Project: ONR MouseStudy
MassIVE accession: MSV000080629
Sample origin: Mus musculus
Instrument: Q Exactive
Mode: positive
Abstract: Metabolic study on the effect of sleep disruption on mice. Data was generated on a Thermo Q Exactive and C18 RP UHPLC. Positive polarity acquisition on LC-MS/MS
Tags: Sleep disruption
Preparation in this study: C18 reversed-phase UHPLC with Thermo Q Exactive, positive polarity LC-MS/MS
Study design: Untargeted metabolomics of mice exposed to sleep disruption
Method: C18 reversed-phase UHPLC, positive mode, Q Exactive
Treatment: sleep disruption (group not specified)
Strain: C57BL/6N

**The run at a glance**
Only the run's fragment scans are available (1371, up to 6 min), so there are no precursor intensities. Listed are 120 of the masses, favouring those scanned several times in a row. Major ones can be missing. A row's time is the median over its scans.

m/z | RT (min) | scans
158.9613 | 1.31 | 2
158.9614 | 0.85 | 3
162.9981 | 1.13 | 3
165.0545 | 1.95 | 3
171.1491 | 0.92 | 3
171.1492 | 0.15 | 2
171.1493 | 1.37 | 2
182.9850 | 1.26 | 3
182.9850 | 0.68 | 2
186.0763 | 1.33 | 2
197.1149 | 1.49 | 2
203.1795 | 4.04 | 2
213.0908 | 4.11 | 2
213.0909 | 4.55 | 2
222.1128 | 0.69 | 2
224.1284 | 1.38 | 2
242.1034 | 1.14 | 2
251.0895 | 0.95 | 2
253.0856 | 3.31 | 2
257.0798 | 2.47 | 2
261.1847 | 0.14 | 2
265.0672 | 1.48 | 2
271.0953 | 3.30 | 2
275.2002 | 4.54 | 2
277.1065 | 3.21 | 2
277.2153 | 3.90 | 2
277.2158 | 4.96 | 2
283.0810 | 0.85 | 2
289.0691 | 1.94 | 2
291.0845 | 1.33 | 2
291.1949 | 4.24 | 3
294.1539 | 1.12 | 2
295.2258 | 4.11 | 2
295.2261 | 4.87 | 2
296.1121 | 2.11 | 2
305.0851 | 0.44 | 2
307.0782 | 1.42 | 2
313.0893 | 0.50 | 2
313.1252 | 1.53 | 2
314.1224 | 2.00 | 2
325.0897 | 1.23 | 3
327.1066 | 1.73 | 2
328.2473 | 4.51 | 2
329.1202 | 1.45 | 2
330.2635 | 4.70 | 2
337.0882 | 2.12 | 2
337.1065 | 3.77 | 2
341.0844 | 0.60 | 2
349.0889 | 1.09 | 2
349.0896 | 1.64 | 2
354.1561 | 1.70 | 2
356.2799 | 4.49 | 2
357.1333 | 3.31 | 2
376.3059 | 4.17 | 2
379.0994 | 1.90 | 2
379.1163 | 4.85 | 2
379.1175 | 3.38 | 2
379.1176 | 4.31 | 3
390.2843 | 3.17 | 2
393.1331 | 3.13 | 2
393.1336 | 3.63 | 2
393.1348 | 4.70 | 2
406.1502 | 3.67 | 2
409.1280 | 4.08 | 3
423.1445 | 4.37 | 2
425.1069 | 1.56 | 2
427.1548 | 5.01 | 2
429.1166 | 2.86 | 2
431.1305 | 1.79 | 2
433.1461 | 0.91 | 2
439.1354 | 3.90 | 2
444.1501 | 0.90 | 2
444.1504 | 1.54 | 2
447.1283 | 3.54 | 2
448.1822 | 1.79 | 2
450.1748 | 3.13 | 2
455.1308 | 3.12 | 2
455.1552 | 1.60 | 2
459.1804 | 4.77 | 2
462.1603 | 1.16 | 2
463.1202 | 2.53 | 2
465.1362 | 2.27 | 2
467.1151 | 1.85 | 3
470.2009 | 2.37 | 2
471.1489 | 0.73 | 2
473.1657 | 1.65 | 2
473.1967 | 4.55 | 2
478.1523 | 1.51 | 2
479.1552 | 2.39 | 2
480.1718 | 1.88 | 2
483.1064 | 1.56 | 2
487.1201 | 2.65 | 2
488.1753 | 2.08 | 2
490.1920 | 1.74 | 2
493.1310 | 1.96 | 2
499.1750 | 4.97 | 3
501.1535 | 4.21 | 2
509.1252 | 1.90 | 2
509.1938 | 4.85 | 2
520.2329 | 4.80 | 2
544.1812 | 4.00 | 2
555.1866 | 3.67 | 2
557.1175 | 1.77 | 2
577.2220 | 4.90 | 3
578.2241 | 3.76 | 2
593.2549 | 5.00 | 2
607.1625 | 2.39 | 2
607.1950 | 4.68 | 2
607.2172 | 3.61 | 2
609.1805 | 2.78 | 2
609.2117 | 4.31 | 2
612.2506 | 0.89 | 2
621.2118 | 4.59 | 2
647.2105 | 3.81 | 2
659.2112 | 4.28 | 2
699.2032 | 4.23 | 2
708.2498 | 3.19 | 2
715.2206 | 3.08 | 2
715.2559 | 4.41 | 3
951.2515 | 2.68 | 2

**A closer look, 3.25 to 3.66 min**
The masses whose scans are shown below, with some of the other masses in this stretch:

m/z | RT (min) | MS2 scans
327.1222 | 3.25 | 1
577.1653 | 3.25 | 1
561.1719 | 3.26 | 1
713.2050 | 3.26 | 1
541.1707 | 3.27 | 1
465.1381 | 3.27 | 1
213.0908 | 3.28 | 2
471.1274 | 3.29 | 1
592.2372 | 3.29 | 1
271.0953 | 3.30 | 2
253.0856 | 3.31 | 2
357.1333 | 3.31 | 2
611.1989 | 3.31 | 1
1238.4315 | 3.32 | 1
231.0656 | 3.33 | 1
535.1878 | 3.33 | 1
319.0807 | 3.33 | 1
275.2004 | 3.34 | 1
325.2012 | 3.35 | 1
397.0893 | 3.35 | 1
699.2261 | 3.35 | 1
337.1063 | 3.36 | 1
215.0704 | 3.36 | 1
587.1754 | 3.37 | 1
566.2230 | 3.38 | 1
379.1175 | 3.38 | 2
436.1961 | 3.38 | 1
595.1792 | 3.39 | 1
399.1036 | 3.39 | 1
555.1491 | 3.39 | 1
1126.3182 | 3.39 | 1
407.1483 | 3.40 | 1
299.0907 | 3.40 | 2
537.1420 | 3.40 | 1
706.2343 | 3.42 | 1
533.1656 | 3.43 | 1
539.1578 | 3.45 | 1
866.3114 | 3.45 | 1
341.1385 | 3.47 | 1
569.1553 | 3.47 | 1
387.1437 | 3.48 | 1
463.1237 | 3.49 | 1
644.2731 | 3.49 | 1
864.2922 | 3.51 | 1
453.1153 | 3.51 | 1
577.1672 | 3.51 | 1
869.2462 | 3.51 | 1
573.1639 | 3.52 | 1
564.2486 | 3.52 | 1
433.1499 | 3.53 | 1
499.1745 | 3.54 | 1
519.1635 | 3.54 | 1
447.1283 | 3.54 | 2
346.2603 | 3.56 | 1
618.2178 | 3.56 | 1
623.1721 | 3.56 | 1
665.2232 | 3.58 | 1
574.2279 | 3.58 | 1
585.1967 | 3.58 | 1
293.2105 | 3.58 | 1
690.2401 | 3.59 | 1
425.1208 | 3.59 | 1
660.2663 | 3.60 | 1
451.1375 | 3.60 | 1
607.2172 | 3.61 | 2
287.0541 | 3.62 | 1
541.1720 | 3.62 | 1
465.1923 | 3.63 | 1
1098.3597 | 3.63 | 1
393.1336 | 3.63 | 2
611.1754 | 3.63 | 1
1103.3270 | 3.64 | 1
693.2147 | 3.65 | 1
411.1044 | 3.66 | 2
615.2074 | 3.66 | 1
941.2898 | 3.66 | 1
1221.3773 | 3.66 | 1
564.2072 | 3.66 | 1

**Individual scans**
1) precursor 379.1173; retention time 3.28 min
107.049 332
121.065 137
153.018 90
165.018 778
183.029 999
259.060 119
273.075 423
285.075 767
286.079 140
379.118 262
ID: Likely formula C22H18O6 ([M+H]+, ion C22H19O6+). Class: Diarylheptanoids.
Ranked candidates for C22H18O6 [M+H]+:
- Phelligrin A, O=C1CC(c2ccc(O)cc2)Oc2cc(O)c(Cc3ccccc3O)c(O)c21 (0.07)
- O=C1CC(c2ccc(O)cc2)Oc2c(Cc3ccccc3O)c(O)cc(O)c21 (in silico) (0.04)
- other (0.89)
Peaks:
- 107.049 C7H7O+
- 121.065 C8H9O+
- 153.018 C7H5O4+
- 165.018 C8H5O4+
- 183.029 C8H7O5+
- 259.060 C14H11O5+
- 273.075 C15H13O5+
- 285.075 C16H13O5+ (C6H6O lost)
- 379.118 precursor

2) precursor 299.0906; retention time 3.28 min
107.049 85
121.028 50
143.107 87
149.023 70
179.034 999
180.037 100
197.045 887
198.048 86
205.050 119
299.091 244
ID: Likely formula C15H16O5 ([M+Na]+, ion C15H16NaO5+). Another ion of the same compound would help confirm this.
Peaks:
- 107.049 C7H7O+
- 121.028 C7H5O2+
- 149.023 C8H5O3+
- 179.034 C9H7O4+
- 197.045 C9H9O5+
- 205.050 C11H9O4+ (C4H7NaO lost)
- 299.091 precursor

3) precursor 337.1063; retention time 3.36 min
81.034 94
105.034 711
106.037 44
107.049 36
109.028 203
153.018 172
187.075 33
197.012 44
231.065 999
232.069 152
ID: Tentative composition C20H17O5+.
Ranked candidates for C20H16O5 [M+H]+:
- O=C1C=CC2OC(c3ccccc3)C(OC(=O)c3ccccc3)C2O1 (0.12)
- O=C(OC1C=CC(=O)C2OC(c3ccccc3)OC12)c1ccccc1 (in silico) (0.04)
- other (0.84)
Peaks:
- 81.034 C5H5O+
- 105.034 C7H5O+
- 109.028 C6H5O2+
- 153.018 C7H5O4+
- 231.065 C13H11O4+

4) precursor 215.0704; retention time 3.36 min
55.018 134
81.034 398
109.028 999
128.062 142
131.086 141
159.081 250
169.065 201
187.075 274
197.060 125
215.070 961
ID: The ion is C13H11O3+.
Peaks:
- 55.018 C3H3O+
- 81.034 C5H5O+
- 109.028 C6H5O2+
- 128.062 C10H8+•
- 131.086 C10H11+ (C3O3 lost)
- 159.081 C11H11O+ (C2O2 lost)
- 169.065 C12H9O+ (CH2O2 lost)
- 187.075 C12H11O2+ (CO lost)
- 197.060 C13H9O2+ (H2O lost)
- 215.070 precursor

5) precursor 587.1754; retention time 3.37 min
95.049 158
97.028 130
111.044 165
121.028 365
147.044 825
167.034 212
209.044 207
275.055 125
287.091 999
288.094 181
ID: Tentative composition C29H31O13+.
Peaks:
- 95.049 C6H7O+
- 97.028 C5H5O2+
- 111.044 C6H7O2+
- 121.028 C7H5O2+
- 167.034 C8H7O4+
- 209.044 C10H9O5+
- 275.055 C14H11O6+
- 287.091 C16H15O5+

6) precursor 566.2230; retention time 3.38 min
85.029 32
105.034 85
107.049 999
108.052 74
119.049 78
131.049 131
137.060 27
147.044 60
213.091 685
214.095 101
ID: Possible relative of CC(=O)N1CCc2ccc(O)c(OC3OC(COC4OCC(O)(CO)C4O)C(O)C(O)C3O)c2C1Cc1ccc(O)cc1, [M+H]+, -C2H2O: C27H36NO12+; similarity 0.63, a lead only.

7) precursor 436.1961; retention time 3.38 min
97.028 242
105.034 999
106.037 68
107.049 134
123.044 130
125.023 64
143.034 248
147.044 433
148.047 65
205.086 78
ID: Tentative composition C22H30NO8+.
Peaks:
- 97.028 C5H5O2+
- 105.034 C7H5O+
- 107.049 C7H7O+
- 123.044 C7H7O2+
- 125.023 C6H5O3+
- 143.034 C6H7O4+
- 205.086 C12H13O3+

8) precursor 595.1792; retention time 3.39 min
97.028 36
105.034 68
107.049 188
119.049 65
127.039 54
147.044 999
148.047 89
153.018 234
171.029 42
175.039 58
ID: Tentative composition C31H31O12+.
Peaks:
- 105.034 C7H5O+
- 107.049 C7H7O+
- 119.049 C8H7O+
- 127.039 C6H7O3+
- 153.018 C7H5O4+
- 171.029 C7H7O5+
- 175.039 C10H7O3+

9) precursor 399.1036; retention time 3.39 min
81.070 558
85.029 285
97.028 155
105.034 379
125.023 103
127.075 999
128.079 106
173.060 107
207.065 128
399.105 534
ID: Fragments with one fitting formula: 85.029 C4H5O2+, 81.070 C6H9+. Formula candidates: C16H19N2O10+ 0.35; C19H20NaO8+ 0.11.

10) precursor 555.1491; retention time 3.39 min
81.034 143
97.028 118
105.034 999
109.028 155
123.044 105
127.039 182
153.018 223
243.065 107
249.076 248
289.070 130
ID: The ion is C28H27O12+.
Peaks:
- 81.034 C5H5O+
- 97.028 C5H5O2+
- 105.034 C7H5O+
- 109.028 C6H5O2+
- 123.044 C7H7O2+
- 127.039 C6H7O3+
- 153.018 C7H5O4+
- 243.065 C14H11O4+
- 249.076 C13H13O5+
- 289.070 C15H13O6+

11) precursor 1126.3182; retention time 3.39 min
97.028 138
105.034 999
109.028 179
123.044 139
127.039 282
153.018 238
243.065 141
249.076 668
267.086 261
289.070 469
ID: Likely formula C28H26O12 ([2M+NH4]+, ion C56H56NO24+). Another ion of the same compound would help confirm this.
Peaks:
- 97.028 C5H5O2+
- 105.034 C7H5O+
- 109.028 C6H5O2+
- 123.044 C7H7O2+
- 127.039 C6H7O3+
- 153.018 C7H5O4+
- 243.065 C14H11O4+
- 249.076 C13H13O5+
- 267.086 C13H15O6+
- 289.070 C15H13O6+

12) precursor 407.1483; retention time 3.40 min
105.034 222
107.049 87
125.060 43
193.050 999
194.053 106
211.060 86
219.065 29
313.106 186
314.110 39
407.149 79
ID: Likely formula C24H22O6 ([M+H]+, ion C24H23O6+).
Peaks:
- 105.034 C7H5O+
- 107.049 C7H7O+
- 125.060 C7H9O2+
- 193.050 C10H9O4+
- 211.060 C10H11O5+
- 313.106 C18H17O5+ (C6H6O lost)
- 407.149 precursor

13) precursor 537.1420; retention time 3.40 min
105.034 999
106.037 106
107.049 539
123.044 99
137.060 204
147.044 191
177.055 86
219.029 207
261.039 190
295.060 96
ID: Appears at about the same time as scan 11, and together they fit one molecule, C28H26O12, as [2M+NH4]+ there and [M+H-H2O]+ here. So this ion is probably C28H25O11+.
Peaks:
- 105.034 C7H5O+
- 107.049 C7H7O+
- 123.044 C7H7O2+
- 137.060 C8H9O2+
- 177.055 C10H9O3+
- 219.029 C11H7O5+
- 261.039 C13H9O6+
- 295.060 C17H11O5+

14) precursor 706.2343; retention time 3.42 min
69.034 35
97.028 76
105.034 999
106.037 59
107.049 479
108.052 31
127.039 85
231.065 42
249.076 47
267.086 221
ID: Likely formula C33H36O16 ([M+NH4]+, ion C33H40NO16+).
Peaks:
- 97.028 C5H5O2+
- 105.034 C7H5O+
- 107.049 C7H7O+
- 127.039 C6H7O3+
- 231.065 C13H11O4+
- 249.076 C13H13O5+
- 267.086 C13H15O6+

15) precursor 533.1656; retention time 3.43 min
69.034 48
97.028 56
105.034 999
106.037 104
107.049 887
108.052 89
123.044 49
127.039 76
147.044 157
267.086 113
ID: Tentative composition C26H29O12+.
Peaks:
- 69.034 C4H5O+
- 97.028 C5H5O2+
- 105.034 C7H5O+
- 107.049 C7H7O+
- 123.044 C7H7O2+
- 127.039 C6H7O3+
- 267.086 C13H15O6+

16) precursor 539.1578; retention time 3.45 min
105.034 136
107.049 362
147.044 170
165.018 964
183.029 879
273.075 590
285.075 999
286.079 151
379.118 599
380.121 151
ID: No annotation.

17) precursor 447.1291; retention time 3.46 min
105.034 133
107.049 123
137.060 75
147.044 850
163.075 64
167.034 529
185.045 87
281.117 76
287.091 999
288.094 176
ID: Likely formula C22H22O10 ([M+H]+, ion C22H23O10+). Class: Flavonoids.
Peaks:
- 105.034 C7H5O+
- 107.049 C7H7O+
- 137.060 C8H9O2+
- 163.075 C10H11O2+
- 167.034 C8H7O4+
- 185.045 C8H9O5+
- 281.117 C18H17O3+
- 287.091 C16H15O5+

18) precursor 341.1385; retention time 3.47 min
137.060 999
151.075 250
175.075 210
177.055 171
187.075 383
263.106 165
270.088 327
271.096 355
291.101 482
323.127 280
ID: The ion is C20H21O5+.
Peaks:
- 137.060 C8H9O2+
- 151.075 C9H11O2+
- 175.075 C11H11O2+
- 177.055 C10H9O3+
- 187.075 C12H11O2+
- 263.106 C18H15O2+ (C2H6O3 lost)
- 270.088 C16H14O4+•
- 271.096 C16H15O4+ (C4H6O lost)
- 291.101 C19H15O3+
- 323.127 C20H19O4+ (H2O lost)

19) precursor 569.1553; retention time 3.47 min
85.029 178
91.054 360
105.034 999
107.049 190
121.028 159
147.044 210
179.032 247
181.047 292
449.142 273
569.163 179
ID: Fragments with one fitting formula: 91.054 C7H7+, 85.029 C4H5O2+. Often a marker: 91.054 (benzyl or tropylium); isomers are possible.

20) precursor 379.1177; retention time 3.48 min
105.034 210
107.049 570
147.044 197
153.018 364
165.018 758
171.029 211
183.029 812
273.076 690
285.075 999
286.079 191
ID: Likely formula C22H18O6 ([M+H]+, ion C22H19O6+).
Ranked candidates for C22H18O6 [M+H]+:
- Phelligrin A, O=C1CC(c2ccc(O)cc2)Oc2cc(O)c(Cc3ccccc3O)c(O)c21 (0.07)
- O=C1CC(c2ccc(O)cc2)Oc2c(Cc3ccccc3O)c(O)cc(O)c21 (in silico) (0.04)
- other (0.89)
Peaks:
- 105.034 C7H5O+
- 107.049 C7H7O+
- 153.018 C7H5O4+
- 165.018 C8H5O4+
- 171.029 C7H7O5+
- 183.029 C8H7O5+
- 273.076 C15H13O5+
- 285.075 C16H13O5+ (C6H6O lost)

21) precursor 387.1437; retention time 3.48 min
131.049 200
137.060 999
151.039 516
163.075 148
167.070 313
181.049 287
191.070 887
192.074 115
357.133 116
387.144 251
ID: The ion is C21H23O7+.
Peaks:
- 131.049 C9H7O+
- 137.060 C8H9O2+
- 151.039 C8H7O3+
- 163.075 C10H11O2+
- 167.070 C9H11O3+
- 181.049 C9H9O4+
- 191.070 C11H11O3+
- 357.133 C20H21O6+ (CH2O lost)
- 387.144 precursor

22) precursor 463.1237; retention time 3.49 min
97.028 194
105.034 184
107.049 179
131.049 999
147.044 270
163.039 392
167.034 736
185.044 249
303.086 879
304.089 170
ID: Tentative composition C22H23O11+.
Peaks:
- 97.028 C5H5O2+
- 105.034 C7H5O+
- 107.049 C7H7O+
- 131.049 C9H7O+
- 163.039 C9H7O3+
- 167.034 C8H7O4+
- 185.044 C8H9O5+
- 303.086 C16H15O6+

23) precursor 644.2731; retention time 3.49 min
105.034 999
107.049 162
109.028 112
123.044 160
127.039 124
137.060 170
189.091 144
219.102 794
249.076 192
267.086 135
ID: Not annotated.

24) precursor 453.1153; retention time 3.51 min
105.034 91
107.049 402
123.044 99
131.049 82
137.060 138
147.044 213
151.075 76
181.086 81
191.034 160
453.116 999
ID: Formula candidates: C19H21N2O11+ 0.24.

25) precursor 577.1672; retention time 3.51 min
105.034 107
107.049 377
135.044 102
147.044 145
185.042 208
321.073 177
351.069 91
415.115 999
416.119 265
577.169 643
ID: Likely formula C29H30O11 ([M+Na]+, ion C29H30NaO11+).
Peaks:
- 105.034 C7H5O+
- 107.049 C7H7O+
- 135.044 C8H7O2+
- 185.042 C6H10NaO5+
- 321.073 C17H14NaO5+
- 415.115 C23H20NaO6+
- 577.169 precursor

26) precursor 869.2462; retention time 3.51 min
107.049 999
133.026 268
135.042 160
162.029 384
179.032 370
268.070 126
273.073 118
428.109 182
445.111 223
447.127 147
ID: Tentative composition C42H45O20+.
Peaks:
- 107.049 C7H7O+
- 428.109 C22H20O9+•
- 445.111 C22H21O10+
- 447.127 C22H23O10+

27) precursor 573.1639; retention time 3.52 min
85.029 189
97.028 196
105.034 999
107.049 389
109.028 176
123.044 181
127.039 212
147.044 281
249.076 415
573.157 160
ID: Fragments with one fitting formula: 85.029 C4H5O2+. Formula candidates: C21H33O18+ 0.41.

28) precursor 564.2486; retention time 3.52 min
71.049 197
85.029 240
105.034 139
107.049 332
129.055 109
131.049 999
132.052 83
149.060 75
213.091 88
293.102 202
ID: Tentative composition C34H34N3O5+.
Peaks:
- 71.049 C4H7O+
- 85.029 C4H5O2+
- 105.034 C7H5O+
- 107.049 C7H7O+
- 129.055 C6H9O3+
- 131.049 C9H7O+
- 149.060 C9H9O2+
- 213.091 C14H13O2+
- 293.102 C13H15N3O5+•

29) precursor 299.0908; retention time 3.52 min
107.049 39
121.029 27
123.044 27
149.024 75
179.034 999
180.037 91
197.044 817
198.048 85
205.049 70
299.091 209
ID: Tentative composition C17H15O5+. Possibly formed in the source.
Peaks:
- 149.024 C8H5O3+
- 179.034 C9H7O4+
- 197.044 C9H9O5+
- 205.049 C11H9O4+ (C6H6O lost)
- 299.091 precursor

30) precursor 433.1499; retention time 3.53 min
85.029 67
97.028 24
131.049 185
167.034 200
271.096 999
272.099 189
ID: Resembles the [M+H]+ spectrum of 2-phenyl-7-[(2S,3R,4S,5S,6R)-3,4,5-trihydroxy-6-(hydroxymethyl)oxan-2-yl]oxy-2,3-dihydrochromen-4-one (O=C1CC(c2ccccc2)Oc2cc(OC3OC(CO)C(O)C(O)C3O)ccc21, m/z 403.1387); the precursor differs by +CH2O. Ion C22H25O9+, neutral C22H24O9. The link is tentative.
Peaks:
- 131.049 C9H7O+
- 167.034 C8H7O4+
- 271.096 C16H15O4+

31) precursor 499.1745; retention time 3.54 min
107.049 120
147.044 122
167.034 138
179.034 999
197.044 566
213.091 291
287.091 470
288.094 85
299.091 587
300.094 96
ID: Likely formula C30H26O7 ([M+H]+, ion C30H27O7+).
Ranked candidates for C30H26O7 [M+H]+:
- COc1c(Cc2ccccc2O)c(O)c2c(c1Cc1ccccc1O)OC(c1ccc(O)cc1)CC2=O (in silico) (0.04)
- COc1c(Cc2ccccc2O)c(O)c(Cc2ccccc2O)c(O)c1C(=O)C=Cc1cccc(O)c1 (in silico) (0.03)
- COc1c(Cc2ccccc2O)c(O)c(Cc2ccccc2O)c2c1C(=O)CC(c1ccc(O)cc1)O2 (in silico) (0.03)
- other (0.90)
Peaks:
- 107.049 C7H7O+
- 167.034 C8H7O4+
- 179.034 C9H7O4+
- 197.044 C9H9O5+
- 213.091 C14H13O2+
- 287.091 C16H15O5+
- 299.091 C17H15O5+

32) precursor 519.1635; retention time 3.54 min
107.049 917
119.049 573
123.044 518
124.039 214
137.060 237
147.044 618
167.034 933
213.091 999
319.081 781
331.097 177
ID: Likely formula C29H26O9 ([M+H]+, ion C29H27O9+).
Peaks:
- 107.049 C7H7O+
- 119.049 C8H7O+
- 123.044 C7H7O2+
- 137.060 C8H9O2+
- 167.034 C8H7O4+
- 213.091 C14H13O2+
- 319.081 C16H15O7+
- 331.097 C21H15O4+

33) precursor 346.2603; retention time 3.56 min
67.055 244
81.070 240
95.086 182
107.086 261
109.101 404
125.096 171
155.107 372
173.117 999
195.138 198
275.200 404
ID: Likely formula C18H32O5 ([M+NH4]+, ion C18H36NO5+).
Peaks:
- 67.055 C5H7+
- 81.070 C6H9+
- 95.086 C7H11+
- 107.086 C8H11+
- 109.101 C8H13+
- 125.096 C8H13O+
- 155.107 C9H15O2+
- 173.117 C9H17O3+
- 275.200 C18H27O2+

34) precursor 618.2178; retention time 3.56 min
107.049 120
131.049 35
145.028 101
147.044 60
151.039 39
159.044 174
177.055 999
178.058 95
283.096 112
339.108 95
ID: Likely formula C30H32O13 ([M+NH4]+, ion C30H36NO13+).
Peaks:
- 107.049 C7H7O+
- 145.028 C9H5O2+
- 159.044 C10H7O2+
- 177.055 C10H9O3+
- 283.096 C17H15O4+
- 339.108 C16H19O8+

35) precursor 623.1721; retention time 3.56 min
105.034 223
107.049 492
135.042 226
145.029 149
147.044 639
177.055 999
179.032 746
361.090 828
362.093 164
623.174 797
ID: Comes out with scan 34, and together they fit one molecule, C30H32O13, as [M+NH4]+ there and [M+Na]+ here. So this ion is probably C30H32NaO13+.
Peaks:
- 105.034 C7H5O+
- 107.049 C7H7O+
- 135.042 C6H8NaO2+
- 145.029 C9H5O2+
- 177.055 C10H9O3+
- 179.032 C7H8NaO4+
- 623.174 precursor

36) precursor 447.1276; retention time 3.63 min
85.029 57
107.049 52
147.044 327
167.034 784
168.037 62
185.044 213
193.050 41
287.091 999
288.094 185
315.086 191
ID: Likely formula C22H22O10 ([M+H]+, ion C22H23O10+).
Peaks:
- 85.029 C4H5O2+
- 107.049 C7H7O+
- 167.034 C8H7O4+
- 185.044 C8H9O5+
- 193.050 C10H9O4+
- 287.091 C16H15O5+
- 315.086 C17H15O6+

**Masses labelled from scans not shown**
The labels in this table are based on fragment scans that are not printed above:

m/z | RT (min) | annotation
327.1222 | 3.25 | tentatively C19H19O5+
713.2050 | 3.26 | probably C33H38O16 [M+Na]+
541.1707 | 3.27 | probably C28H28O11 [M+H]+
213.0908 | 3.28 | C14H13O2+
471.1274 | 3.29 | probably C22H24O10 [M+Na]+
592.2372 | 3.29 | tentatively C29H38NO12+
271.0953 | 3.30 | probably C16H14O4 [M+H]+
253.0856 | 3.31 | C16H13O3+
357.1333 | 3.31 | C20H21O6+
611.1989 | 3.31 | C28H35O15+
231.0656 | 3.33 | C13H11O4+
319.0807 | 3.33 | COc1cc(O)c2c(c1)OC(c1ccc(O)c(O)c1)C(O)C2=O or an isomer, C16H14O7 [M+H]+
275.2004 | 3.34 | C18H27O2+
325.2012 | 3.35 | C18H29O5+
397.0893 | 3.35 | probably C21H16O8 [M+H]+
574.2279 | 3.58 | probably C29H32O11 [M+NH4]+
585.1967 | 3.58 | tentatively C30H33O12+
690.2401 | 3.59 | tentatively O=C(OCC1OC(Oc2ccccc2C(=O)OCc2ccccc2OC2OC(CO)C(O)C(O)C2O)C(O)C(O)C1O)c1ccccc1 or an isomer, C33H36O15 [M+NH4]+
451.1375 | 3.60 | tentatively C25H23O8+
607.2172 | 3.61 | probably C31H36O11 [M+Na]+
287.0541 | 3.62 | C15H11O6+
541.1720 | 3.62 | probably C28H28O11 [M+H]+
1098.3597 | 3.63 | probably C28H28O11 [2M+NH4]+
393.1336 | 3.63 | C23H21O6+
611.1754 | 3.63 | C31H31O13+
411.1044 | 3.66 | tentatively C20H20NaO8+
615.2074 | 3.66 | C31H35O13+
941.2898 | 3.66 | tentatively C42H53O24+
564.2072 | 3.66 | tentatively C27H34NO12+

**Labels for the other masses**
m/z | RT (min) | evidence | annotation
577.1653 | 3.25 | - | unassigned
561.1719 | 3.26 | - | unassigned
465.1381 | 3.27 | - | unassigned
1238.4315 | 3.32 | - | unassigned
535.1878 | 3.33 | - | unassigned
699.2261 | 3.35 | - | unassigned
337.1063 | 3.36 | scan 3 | tentatively C20H17O5+
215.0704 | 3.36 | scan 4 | C13H11O3+
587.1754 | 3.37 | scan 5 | tentatively C29H31O13+
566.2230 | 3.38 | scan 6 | unassigned
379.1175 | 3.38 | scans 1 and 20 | probably C22H18O6 [M+H]+
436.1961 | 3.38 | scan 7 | tentatively C22H30NO8+
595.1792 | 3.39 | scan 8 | tentatively C31H31O12+
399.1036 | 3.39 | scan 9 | unassigned
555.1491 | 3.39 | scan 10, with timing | probably [M+H]+ of the molecule that gives 1126.3182 (C28H26O12)
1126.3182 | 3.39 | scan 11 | probably C28H26O12 [2M+NH4]+
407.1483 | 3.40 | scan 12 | probably C24H22O6 [M+H]+
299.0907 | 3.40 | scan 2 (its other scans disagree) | probably C15H16O5 [M+Na]+
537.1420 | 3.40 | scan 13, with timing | probably [M+H-H2O]+ of the molecule that gives 1126.3182 (C28H26O12)
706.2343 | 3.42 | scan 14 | probably C33H36O16 [M+NH4]+
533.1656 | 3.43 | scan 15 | tentatively C26H29O12+
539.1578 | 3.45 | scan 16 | unassigned
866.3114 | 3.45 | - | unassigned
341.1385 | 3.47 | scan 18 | C20H21O5+
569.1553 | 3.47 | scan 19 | unassigned
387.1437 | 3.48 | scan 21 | C21H23O7+
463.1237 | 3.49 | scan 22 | tentatively C22H23O11+
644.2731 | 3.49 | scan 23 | unassigned
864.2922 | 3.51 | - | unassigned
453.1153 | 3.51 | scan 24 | unassigned
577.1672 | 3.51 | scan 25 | probably C29H30O11 [M+Na]+
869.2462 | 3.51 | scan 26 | tentatively C42H45O20+
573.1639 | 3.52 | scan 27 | unassigned
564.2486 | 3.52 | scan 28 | tentatively C34H34N3O5+
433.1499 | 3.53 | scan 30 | probably C22H24O9 [M+H]+
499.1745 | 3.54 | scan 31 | probably C30H26O7 [M+H]+
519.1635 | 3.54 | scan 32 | probably C29H26O9 [M+H]+
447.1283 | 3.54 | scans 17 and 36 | probably C22H22O10 [M+H]+
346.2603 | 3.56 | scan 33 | probably C18H32O5 [M+NH4]+
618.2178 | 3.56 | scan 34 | probably C30H32O13 [M+NH4]+
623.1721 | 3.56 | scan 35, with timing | probably [M+Na]+ of the molecule that gives 618.2178 (C30H32O13)
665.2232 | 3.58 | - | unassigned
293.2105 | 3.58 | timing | probably [M+H-2H2O]+ of the molecule that gives 346.2603 (C18H32O5)
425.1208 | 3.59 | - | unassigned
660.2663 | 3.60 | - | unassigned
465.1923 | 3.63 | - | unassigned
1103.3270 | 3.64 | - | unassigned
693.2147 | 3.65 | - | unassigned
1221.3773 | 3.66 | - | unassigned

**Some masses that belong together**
- At 3.39 min, 3 masses probably come from one molecule, C28H26O12: 1126.3182 [2M+NH4]+, 555.1491 [M+H]+ and 537.1420 [M+H-H2O]+.
- At 3.56 min, 2 masses probably come from one molecule, C18H32O5: 346.2603 [M+NH4]+ and 293.2105 [M+H-2H2O]+.
- At 3.56 min, 2 masses probably come from one molecule, C30H32O13: 618.2178 [M+NH4]+ and 623.1721 [M+Na]+.